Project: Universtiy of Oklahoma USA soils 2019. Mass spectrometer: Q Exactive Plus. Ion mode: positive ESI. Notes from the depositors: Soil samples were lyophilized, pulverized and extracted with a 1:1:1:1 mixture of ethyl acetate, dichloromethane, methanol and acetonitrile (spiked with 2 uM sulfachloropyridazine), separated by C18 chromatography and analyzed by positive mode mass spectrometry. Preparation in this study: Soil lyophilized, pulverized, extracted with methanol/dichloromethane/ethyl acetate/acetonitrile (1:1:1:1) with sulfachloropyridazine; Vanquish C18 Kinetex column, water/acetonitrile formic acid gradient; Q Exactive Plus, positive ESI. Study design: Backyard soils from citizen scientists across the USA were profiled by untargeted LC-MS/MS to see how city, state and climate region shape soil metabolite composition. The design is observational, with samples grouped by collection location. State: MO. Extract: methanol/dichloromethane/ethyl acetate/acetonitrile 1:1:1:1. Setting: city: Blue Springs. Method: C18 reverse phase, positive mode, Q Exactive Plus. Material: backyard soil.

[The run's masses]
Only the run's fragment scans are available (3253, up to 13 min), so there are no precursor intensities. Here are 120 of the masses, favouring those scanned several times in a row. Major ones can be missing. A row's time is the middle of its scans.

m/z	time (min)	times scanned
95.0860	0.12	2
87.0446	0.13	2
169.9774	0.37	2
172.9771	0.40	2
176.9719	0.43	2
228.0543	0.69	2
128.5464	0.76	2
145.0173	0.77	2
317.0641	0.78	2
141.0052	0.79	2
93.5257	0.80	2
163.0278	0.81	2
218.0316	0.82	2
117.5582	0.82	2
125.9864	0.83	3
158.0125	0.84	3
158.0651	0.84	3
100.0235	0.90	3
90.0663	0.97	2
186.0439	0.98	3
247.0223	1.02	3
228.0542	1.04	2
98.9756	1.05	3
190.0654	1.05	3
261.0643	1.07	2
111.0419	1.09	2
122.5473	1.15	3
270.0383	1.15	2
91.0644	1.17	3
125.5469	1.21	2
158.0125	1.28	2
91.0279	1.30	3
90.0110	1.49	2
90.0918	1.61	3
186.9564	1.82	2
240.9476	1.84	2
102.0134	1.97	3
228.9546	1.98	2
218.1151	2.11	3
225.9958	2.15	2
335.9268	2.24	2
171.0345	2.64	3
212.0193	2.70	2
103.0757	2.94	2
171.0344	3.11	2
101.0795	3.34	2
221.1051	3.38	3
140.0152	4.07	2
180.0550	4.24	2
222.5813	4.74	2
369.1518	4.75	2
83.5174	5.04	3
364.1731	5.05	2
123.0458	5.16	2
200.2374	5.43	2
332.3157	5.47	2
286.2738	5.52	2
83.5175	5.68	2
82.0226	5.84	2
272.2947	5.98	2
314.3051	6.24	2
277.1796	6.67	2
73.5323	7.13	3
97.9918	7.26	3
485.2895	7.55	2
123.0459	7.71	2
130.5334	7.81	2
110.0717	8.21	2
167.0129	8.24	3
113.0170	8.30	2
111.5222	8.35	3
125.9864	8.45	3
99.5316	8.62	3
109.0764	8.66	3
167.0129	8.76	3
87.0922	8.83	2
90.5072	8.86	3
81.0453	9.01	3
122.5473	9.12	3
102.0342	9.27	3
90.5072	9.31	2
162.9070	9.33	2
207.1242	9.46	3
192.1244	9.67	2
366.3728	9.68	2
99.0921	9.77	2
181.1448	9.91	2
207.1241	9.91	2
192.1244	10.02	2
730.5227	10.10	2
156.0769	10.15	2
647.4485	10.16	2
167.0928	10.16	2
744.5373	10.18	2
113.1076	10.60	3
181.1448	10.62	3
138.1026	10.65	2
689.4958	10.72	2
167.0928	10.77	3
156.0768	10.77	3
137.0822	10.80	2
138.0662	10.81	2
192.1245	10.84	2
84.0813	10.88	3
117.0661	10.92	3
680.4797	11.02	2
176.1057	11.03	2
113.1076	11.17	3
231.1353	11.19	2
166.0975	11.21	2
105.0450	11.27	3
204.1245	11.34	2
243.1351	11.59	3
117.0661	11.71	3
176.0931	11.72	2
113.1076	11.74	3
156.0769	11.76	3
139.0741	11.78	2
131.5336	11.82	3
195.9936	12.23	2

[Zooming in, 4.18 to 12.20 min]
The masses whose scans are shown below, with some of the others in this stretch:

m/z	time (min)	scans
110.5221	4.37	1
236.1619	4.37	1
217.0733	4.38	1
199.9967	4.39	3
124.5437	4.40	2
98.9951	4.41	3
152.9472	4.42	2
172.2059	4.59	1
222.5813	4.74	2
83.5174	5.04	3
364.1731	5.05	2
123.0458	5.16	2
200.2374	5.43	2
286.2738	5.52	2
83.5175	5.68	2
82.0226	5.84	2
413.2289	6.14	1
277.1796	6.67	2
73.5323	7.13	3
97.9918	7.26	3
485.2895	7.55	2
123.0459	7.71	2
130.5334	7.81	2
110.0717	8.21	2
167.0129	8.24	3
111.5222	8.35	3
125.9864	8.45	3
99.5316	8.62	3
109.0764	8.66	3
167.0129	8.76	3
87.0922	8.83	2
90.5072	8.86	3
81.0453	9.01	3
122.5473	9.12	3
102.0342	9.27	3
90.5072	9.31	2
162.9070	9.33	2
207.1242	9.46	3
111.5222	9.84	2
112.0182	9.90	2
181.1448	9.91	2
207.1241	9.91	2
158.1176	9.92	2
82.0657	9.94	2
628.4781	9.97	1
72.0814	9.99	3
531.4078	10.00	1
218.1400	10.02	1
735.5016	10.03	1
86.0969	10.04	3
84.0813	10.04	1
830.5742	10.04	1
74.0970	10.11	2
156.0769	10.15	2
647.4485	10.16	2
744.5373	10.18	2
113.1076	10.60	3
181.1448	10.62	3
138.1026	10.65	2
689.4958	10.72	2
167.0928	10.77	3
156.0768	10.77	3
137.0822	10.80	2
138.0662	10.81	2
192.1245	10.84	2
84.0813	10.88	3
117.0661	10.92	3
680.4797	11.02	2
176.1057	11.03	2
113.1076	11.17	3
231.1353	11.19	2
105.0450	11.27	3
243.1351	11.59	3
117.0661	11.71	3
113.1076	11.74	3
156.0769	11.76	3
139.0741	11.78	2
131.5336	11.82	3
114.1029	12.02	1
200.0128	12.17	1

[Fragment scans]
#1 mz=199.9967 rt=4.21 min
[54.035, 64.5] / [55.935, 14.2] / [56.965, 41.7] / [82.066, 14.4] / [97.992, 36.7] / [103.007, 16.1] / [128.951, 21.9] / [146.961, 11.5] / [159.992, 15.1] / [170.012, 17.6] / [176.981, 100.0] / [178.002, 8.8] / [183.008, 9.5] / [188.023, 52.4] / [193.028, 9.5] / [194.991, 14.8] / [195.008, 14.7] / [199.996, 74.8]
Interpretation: Likely inorganic or metal-containing ion. A better scan would help confirm this. Estimated probability 0.78.

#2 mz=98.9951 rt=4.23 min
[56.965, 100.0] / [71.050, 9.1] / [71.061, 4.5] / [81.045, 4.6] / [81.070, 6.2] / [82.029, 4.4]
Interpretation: Likely inorganic or metal-containing ion. A better scan would help confirm this. Estimated probability 0.78.

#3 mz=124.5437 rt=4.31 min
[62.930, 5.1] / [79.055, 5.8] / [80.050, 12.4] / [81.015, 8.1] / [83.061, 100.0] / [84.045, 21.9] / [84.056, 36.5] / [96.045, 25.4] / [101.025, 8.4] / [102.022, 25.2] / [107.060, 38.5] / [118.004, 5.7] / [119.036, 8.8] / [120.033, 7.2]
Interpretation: No formula scored well. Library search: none.

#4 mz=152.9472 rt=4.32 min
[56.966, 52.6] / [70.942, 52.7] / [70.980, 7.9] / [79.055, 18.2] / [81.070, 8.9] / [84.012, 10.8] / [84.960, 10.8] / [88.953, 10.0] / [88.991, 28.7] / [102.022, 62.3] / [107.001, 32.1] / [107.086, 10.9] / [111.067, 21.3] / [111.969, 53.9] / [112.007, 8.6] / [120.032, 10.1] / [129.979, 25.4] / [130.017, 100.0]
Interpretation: No formula scored well. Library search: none.

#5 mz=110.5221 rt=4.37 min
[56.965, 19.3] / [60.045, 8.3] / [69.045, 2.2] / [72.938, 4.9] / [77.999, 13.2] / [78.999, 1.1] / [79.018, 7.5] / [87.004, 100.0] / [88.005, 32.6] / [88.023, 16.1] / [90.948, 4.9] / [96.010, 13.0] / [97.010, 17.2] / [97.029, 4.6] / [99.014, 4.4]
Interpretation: No formula scored well. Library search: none.

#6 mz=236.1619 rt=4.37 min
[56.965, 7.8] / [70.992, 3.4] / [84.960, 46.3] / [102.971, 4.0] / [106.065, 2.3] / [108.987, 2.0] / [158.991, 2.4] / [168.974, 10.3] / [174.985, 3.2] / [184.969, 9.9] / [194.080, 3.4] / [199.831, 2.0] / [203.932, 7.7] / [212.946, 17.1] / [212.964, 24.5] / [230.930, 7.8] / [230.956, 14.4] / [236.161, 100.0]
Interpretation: Likely inorganic or metal-containing ion. Estimated probability 0.80.

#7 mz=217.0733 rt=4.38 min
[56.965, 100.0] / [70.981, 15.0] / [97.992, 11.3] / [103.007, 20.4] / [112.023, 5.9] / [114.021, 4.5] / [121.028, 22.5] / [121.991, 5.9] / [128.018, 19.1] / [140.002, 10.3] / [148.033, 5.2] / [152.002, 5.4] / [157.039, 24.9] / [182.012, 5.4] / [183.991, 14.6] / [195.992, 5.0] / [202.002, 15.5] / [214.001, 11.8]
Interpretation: Reads as calcium adduct ion (CaC6H15N3O3+). Estimated probability 0.55.

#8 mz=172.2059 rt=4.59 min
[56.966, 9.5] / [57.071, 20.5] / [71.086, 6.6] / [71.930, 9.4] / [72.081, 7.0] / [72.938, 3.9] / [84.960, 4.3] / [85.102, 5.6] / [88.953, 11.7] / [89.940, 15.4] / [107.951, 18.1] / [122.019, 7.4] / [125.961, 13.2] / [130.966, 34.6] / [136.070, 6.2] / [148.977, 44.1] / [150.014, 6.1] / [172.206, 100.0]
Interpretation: Likely formula C11H25N ([M+H]+, ion C11H26N+). Some main peaks are unassigned, so the spectrum may be mixed.

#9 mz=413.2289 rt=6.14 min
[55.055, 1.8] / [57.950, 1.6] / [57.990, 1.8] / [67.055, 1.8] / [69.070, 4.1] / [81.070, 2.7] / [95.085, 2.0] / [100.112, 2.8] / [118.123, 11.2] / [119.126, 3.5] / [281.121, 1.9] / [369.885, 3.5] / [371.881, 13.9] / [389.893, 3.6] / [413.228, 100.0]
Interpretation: Low-mass fragments fit 118.123 C6H16NO+, 100.112 C6H14N+, 95.085 C7H11+, 81.070 C6H9+, 69.070 C5H9+, 67.055 C5H7+, 55.055 C4H7+. No formula scored well. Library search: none.

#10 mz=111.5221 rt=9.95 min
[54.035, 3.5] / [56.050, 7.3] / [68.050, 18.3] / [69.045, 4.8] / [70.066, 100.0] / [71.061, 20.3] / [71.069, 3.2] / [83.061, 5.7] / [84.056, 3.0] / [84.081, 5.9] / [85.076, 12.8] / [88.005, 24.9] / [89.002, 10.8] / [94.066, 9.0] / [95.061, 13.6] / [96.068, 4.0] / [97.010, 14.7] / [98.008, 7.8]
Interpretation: No formula scored well. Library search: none.

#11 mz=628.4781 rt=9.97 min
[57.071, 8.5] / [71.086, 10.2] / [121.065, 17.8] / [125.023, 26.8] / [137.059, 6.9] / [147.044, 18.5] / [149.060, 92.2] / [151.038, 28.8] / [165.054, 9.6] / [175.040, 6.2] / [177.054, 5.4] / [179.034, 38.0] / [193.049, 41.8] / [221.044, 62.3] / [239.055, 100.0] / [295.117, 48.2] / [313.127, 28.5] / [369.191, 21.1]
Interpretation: Likely formula C35H62O8 ([M+NH4]+, ion C35H66NO8+). Estimated probability 0.81.
Assigned peaks:
- m/z 57.071 C4H9+
- m/z 71.086 C5H11+
- m/z 121.065 C8H9O+
- m/z 125.023 C6H5O3+
- m/z 137.059 C8H9O2+
- m/z 147.044 C9H7O2+
- m/z 149.060 C9H9O2+
- m/z 151.038 C8H7O3+
- m/z 175.040 C10H7O3+
- m/z 177.054 C10H9O3+
- m/z 179.034 C9H7O4+
- m/z 193.049 C10H9O4+
- m/z 221.044 C11H9O5+
- m/z 239.055 C11H11O6+
- m/z 295.117 C15H19O6+
- m/z 313.127 C15H21O7+

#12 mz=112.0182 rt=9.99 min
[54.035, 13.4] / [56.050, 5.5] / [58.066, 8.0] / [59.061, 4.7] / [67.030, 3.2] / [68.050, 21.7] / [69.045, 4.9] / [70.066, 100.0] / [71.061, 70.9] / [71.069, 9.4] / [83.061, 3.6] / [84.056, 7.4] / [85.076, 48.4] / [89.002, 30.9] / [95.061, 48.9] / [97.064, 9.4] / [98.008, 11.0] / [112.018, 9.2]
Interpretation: No formula scored well. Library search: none.

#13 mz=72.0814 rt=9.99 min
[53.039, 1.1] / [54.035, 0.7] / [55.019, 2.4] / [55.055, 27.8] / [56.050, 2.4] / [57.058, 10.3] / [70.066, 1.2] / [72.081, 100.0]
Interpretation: Likely formula C4H9N ([M+H]+, ion C4H10N+). Estimated probability 0.90.
Chance of each structure:
- Pyrrolidine, C1CCNC1 as [M+H]+, p=42%
- 1-amino-2-methylpropan-2-ol, CC(C)(O)CN as [M+H-H2O]+, p=5%
- not listed, p=53%
Assigned peaks:
- m/z 55.055 C4H7+ (loss of NH3)
- m/z 56.050 C3H6N+ (loss of CH4)
- m/z 72.081 C4H10N+ precursor

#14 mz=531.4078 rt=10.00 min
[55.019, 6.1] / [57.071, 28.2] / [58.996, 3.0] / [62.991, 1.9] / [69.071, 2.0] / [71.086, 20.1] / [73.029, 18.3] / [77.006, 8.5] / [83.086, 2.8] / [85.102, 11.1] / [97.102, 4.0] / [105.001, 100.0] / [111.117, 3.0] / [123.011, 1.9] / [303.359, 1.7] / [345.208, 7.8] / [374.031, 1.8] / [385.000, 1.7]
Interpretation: Likely CCCCCCCCCCCCOC(=O)CCSCCC(=O)OCCCCCCC(O)CCCCC or a close isomer (C30H58O5S, [M+H]+). Estimated probability 0.87. Likely class: Carboxylic acids and derivatives.
Assigned peaks:
- m/z 55.019 C3H3O+
- m/z 57.071 C4H9+
- m/z 71.086 C5H11+
- m/z 73.029 C3H5O2+
- m/z 77.006 C2H5OS+
- m/z 85.102 C6H13+
- m/z 105.001 C3H5O2S+
- m/z 345.208 C18H33O4S+

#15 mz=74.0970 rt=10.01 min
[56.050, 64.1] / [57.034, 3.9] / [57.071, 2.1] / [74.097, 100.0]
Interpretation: Ion formula probably C4H12N+.

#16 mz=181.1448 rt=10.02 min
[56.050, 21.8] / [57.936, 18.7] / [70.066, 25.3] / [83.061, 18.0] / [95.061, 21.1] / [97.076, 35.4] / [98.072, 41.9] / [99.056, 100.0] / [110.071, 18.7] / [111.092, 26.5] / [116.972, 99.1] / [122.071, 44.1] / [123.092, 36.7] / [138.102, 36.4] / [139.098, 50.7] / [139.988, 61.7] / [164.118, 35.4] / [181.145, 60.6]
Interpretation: Ion formula probably C9H17N4+. Estimated probability 0.68.
Assigned peaks:
- m/z 56.050 C3H6N+
- m/z 70.066 C4H8N+
- m/z 83.061 C4H7N2+ (loss of C5H10N2)
- m/z 95.061 C5H7N2+ (loss of C4H10N2)
- m/z 97.076 C5H9N2+ (loss of C4H8N2)
- m/z 98.072 C4H8N3+ (loss of C5H9N)
- m/z 110.071 C5H8N3+ (loss of C4H9N)
- m/z 111.092 C6H11N2+ (loss of C3H6N2)
- m/z 122.071 C6H8N3+ (loss of C3H9N)
- m/z 123.092 C7H11N2+ (loss of C2H6N2)
- m/z 138.102 C7H12N3+ (loss of C2H5N)
- m/z 139.098 C6H11N4+ (loss of C3H6)
- m/z 164.118 C9H14N3+ (loss of NH3)
- m/z 181.145 C9H17N4+ precursor

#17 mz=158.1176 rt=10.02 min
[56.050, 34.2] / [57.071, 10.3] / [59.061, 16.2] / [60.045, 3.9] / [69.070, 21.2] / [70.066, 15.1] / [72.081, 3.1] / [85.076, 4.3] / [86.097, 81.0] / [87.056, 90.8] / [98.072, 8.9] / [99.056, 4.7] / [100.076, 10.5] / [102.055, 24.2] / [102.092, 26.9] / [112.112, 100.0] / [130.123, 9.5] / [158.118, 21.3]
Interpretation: Likely formula C8H15NO2 ([M+H]+, ion C8H16NO2+). Estimated probability 0.85.
Chance of each structure for C8H15NO2 [M+H]+:
- 2-(ethenylamino)-4-methylpentanoic acid, C=CNC(CC(C)C)C(=O)O, p=13%
- 2-methyl-4-(2-methylpropyl)-1,3-oxazolidin-5-one, CC(C)CC1NC(C)OC1=O, p=4%
- not listed, p=83%
Assigned peaks:
- m/z 56.050 C3H6N+
- m/z 57.071 C4H9+
- m/z 69.070 C5H9+ (loss of C3H7NO2)
- m/z 70.066 C4H8N+ (loss of C4H8O2)
- m/z 86.097 C5H12N+ (loss of C3H4O2)
- m/z 100.076 C5H10NO+ (loss of C3H6O)
- m/z 102.055 C4H8NO2+ (loss of C4H8)
- m/z 102.092 C5H12NO+ (loss of C3H4O)
- m/z 112.112 C7H14N+ (loss of CH2O2)
- m/z 130.123 C7H16NO+ (loss of CO)
- m/z 158.118 C8H16NO2+ precursor

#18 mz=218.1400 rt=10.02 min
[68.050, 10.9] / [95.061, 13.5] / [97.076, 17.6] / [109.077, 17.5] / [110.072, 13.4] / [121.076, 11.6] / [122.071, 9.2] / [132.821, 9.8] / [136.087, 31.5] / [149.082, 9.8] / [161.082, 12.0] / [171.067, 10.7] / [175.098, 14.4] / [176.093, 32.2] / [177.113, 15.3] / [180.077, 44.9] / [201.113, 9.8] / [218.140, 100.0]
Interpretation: Composition C11H16N5+; not identified further. A better scan would help confirm this. Estimated probability 0.91.
Assigned peaks:
- m/z 68.050 C4H6N+
- m/z 95.061 C5H7N2+
- m/z 97.076 C5H9N2+
- m/z 109.077 C6H9N2+
- m/z 110.072 C5H8N3+
- m/z 121.076 C7H9N2+ (loss of C4H7N3)
- m/z 122.071 C6H8N3+ (loss of C5H8N2)
- m/z 136.087 C7H10N3+ (loss of C4H6N2)
- m/z 149.082 C7H9N4+ (loss of C4H7N)
- m/z 161.082 C8H9N4+ (loss of C3H7N)
- m/z 175.098 C9H11N4+ (loss of C2H5N)
- m/z 176.093 C8H10N5+ (loss of C3H6)
- m/z 201.113 C11H13N4+ (loss of NH3)
- m/z 218.140 C11H16N5+ precursor

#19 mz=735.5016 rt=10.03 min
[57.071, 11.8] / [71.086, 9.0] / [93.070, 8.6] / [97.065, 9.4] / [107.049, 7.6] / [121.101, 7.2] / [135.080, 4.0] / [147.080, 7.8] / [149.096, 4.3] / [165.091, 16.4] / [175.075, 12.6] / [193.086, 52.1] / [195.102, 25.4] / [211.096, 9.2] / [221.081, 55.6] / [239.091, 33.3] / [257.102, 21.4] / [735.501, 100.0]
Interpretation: Low-mass fragments fit 121.101 C9H13+, 93.070 C7H9+, 71.086 C5H11+, 57.071 C4H9+. Candidate ion formulas, none certain: C42H71O10+ 0.12. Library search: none.

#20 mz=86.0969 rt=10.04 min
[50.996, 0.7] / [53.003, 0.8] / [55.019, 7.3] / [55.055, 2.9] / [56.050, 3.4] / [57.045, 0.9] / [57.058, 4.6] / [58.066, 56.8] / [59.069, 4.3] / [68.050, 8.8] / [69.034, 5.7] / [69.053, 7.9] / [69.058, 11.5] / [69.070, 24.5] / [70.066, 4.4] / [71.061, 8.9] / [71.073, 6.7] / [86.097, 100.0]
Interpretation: Likely formula C5H11N ([M+H]+, ion C5H12N+). Estimated probability 0.79. Likely class: Organonitrogen compounds.
Assigned peaks:
- m/z 55.055 C4H7+ (loss of CH5N)
- m/z 56.050 C3H6N+ (loss of C2H6)
- m/z 58.066 C3H8N+ (loss of C2H4)
- m/z 69.070 C5H9+ (loss of NH3)
- m/z 70.066 C4H8N+ (loss of CH4)
- m/z 86.097 C5H12N+ precursor

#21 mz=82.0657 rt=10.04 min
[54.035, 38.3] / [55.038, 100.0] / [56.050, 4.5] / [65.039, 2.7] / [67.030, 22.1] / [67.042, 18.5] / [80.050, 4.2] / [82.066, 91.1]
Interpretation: Likely formula C5H7N ([M+H]+, ion C5H8N+).

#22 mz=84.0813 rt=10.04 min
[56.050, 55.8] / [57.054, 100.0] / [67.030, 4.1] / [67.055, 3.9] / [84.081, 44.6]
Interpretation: Likely formula C5H9N ([M+H]+, ion C5H10N+).

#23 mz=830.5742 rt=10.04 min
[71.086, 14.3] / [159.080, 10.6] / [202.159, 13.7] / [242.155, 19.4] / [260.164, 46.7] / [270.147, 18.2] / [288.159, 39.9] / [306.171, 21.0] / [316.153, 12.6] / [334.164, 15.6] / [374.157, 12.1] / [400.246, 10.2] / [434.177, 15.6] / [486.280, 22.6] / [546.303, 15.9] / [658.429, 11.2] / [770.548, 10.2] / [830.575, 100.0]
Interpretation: Low-mass fragments fit 71.086 C5H11+. No formula scored well. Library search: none.

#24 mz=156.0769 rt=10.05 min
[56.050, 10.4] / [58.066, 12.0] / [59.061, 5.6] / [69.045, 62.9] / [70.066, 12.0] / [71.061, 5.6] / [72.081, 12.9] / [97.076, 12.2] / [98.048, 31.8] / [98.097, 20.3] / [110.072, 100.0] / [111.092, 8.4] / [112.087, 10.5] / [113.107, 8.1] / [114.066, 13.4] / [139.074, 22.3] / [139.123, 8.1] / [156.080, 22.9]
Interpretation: [M+H]+ of C6H9N3O2, probably histidine, NC(Cc1c[nH]cn1)C(=O)O. Estimated probability 0.75.
Chance of each structure for C6H9N3O2 [M+H]+:
- histidine, NC(Cc1c[nH]cn1)C(=O)O, p=75%
- not listed, p=25%
Assigned peaks:
- m/z 56.050 C3H6N+
- m/z 58.066 C3H8N+ (loss of C3H2N2O2)
- m/z 59.061 C2H7N2+ (loss of C4H3NO2)
- m/z 69.045 C3H5N2+ (loss of C3H5NO2)
- m/z 70.066 C4H8N+ (loss of C2H2N2O2)
- m/z 71.061 C3H7N2+ (loss of C3H3NO2)
- m/z 72.081 C4H10N+ (loss of C2N2O2)
- m/z 97.076 C5H9N2+ (loss of CHNO2)
- m/z 110.072 C5H8N3+ histidine immonium
- m/z 112.087 C5H10N3+ (loss of CO2)
- m/z 114.066 C4H8N3O+ (loss of C2H2O)
- m/z 139.074 C6H9N3O+•

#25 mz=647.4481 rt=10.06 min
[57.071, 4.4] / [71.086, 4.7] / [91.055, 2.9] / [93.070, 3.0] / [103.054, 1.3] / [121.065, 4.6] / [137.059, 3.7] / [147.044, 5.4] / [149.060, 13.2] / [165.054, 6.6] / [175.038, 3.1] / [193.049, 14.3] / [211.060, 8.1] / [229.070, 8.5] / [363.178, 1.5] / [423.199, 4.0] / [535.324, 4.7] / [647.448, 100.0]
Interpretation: Likely formula C36H64O8 ([M+Na]+, ion C36H64NaO8+). This ion alone may not settle the call. Estimated probability 0.71.
Assigned peaks:
- m/z 57.071 C4H9+
- m/z 71.086 C5H11+
- m/z 91.055 C7H7+
- m/z 93.070 C7H9+
- m/z 103.054 C8H7+
- m/z 121.065 C8H9O+
- m/z 137.059 C8H9O2+
- m/z 147.044 C9H7O2+
- m/z 149.060 C9H9O2+
- m/z 165.054 C9H9O3+
- m/z 175.038 C10H7O3+
- m/z 193.049 C10H9O4+
- m/z 211.060 C10H11O5+
- m/z 229.070 C10H13O6+
- m/z 363.178 C18H28NaO6+
- m/z 423.199 C20H32NaO8+
- m/z 535.324 C28H48NaO8+
- m/z 647.448 C36H64NaO8+ precursor

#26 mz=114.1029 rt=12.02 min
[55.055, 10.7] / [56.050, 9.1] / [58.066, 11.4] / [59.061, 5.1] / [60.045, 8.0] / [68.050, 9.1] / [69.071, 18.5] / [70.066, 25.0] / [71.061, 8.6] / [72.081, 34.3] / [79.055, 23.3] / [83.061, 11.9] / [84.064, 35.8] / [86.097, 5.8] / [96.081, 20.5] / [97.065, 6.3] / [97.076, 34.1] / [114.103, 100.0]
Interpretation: Composition C5H12N3+; not identified further. Estimated probability 0.99.
Assigned peaks:
- m/z 55.055 C4H7+ (loss of CH5N3)
- m/z 56.050 C3H6N+ (loss of C2H6N2)
- m/z 58.066 C3H8N+ (loss of C2H4N2)
- m/z 59.061 C2H7N2+ (loss of C3H5N)
- m/z 68.050 C4H6N+ (loss of CH6N2)
- m/z 70.066 C4H8N+ (loss of CH4N2)
- m/z 71.061 C3H7N2+ (loss of C2H5N)
- m/z 72.081 C4H10N+ (loss of CH2N2)
- m/z 83.061 C4H7N2+ (loss of CH5N)
- m/z 97.076 C5H9N2+ (loss of NH3)
- m/z 114.103 C5H12N3+ precursor

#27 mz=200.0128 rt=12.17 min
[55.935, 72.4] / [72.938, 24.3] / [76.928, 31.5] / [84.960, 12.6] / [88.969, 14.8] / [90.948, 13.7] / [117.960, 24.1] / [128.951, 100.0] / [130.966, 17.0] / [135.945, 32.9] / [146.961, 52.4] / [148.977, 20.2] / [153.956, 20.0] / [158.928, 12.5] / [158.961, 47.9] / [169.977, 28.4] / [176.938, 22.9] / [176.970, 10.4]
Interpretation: Likely inorganic or metal-containing ion. Estimated probability 0.80.

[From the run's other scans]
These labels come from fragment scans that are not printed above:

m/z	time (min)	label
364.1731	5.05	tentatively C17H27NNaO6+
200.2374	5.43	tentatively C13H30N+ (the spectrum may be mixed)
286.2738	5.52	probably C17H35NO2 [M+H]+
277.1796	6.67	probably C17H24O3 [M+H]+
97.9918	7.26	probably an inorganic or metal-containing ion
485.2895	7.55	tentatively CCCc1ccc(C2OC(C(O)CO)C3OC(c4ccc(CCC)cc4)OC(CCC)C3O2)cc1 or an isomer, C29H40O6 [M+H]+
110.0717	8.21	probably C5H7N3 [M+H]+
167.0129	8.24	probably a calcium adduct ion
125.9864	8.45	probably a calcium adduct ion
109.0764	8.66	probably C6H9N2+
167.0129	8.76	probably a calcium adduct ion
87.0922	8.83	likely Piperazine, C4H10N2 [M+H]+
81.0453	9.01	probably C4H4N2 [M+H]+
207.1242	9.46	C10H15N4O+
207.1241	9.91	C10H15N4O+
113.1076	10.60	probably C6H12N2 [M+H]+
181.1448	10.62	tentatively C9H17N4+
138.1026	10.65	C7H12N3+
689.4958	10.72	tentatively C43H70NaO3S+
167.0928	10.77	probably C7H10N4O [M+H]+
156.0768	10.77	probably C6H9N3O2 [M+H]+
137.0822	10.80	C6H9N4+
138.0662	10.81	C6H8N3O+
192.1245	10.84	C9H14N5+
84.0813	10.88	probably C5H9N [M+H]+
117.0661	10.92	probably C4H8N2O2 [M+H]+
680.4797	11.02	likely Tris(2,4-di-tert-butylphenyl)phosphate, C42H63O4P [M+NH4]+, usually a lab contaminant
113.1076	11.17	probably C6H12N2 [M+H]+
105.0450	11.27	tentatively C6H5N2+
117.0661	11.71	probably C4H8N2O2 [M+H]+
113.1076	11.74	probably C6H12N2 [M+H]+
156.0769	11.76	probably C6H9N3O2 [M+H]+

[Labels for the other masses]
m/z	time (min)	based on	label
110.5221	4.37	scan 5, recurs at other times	no label (perhaps background, or a peak's tail)
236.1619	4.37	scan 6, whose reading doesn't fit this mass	no label
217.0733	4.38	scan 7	probably a calcium adduct ion
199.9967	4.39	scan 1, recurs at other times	probably an inorganic or metal-containing ion (perhaps background, or a peak's tail)
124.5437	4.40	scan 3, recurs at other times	no label (perhaps background, or a peak's tail)
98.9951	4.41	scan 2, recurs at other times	probably an inorganic or metal-containing ion (perhaps background, or a peak's tail)
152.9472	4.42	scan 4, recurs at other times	no label (perhaps background, or a peak's tail)
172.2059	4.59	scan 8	probably C11H25N [M+H]+ (the spectrum may be mixed)
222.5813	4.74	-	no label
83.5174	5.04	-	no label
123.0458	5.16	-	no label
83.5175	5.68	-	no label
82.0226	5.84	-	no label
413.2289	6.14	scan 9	no label
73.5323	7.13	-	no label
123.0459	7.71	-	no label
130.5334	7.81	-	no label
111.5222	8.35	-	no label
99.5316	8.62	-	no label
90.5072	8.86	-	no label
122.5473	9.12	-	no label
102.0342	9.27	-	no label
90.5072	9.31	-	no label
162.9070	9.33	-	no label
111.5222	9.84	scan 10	no label
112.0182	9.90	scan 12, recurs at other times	no label (perhaps background, or a peak's tail)
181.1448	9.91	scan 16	tentatively C9H17N4+
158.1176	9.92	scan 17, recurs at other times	probably C8H15NO2 [M+H]+ (perhaps background, or a peak's tail)
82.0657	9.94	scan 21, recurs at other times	probably C5H7N [M+H]+ (perhaps background, or a peak's tail)
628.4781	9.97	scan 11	probably C35H62O8 [M+NH4]+
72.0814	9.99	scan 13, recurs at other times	probably C4H9N [M+H]+ (perhaps background, or a peak's tail)
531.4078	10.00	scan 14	likely CCCCCCCCCCCCOC(=O)CCSCCC(=O)OCCCCCCC(O)CCCCC or an isomer, C30H58O5S [M+H]+, usually a lab contaminant
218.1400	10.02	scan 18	probably C11H16N5+
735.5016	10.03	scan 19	no label
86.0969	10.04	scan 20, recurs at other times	probably C5H11N [M+H]+ (perhaps background, or a peak's tail)
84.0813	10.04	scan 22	probably C5H9N [M+H]+
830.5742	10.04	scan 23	no label
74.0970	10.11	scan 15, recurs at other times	tentatively C4H12N+ (perhaps background, or a peak's tail)
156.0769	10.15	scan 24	likely histidine, C6H9N3O2 [M+H]+
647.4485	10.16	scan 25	probably C36H64O8 [M+Na]+
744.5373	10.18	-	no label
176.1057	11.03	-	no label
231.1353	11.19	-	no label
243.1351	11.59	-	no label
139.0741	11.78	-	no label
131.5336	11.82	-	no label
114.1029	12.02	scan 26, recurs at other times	C5H12N3+ (perhaps background, or a peak's tail)
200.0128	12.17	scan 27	probably an inorganic or metal-containing ion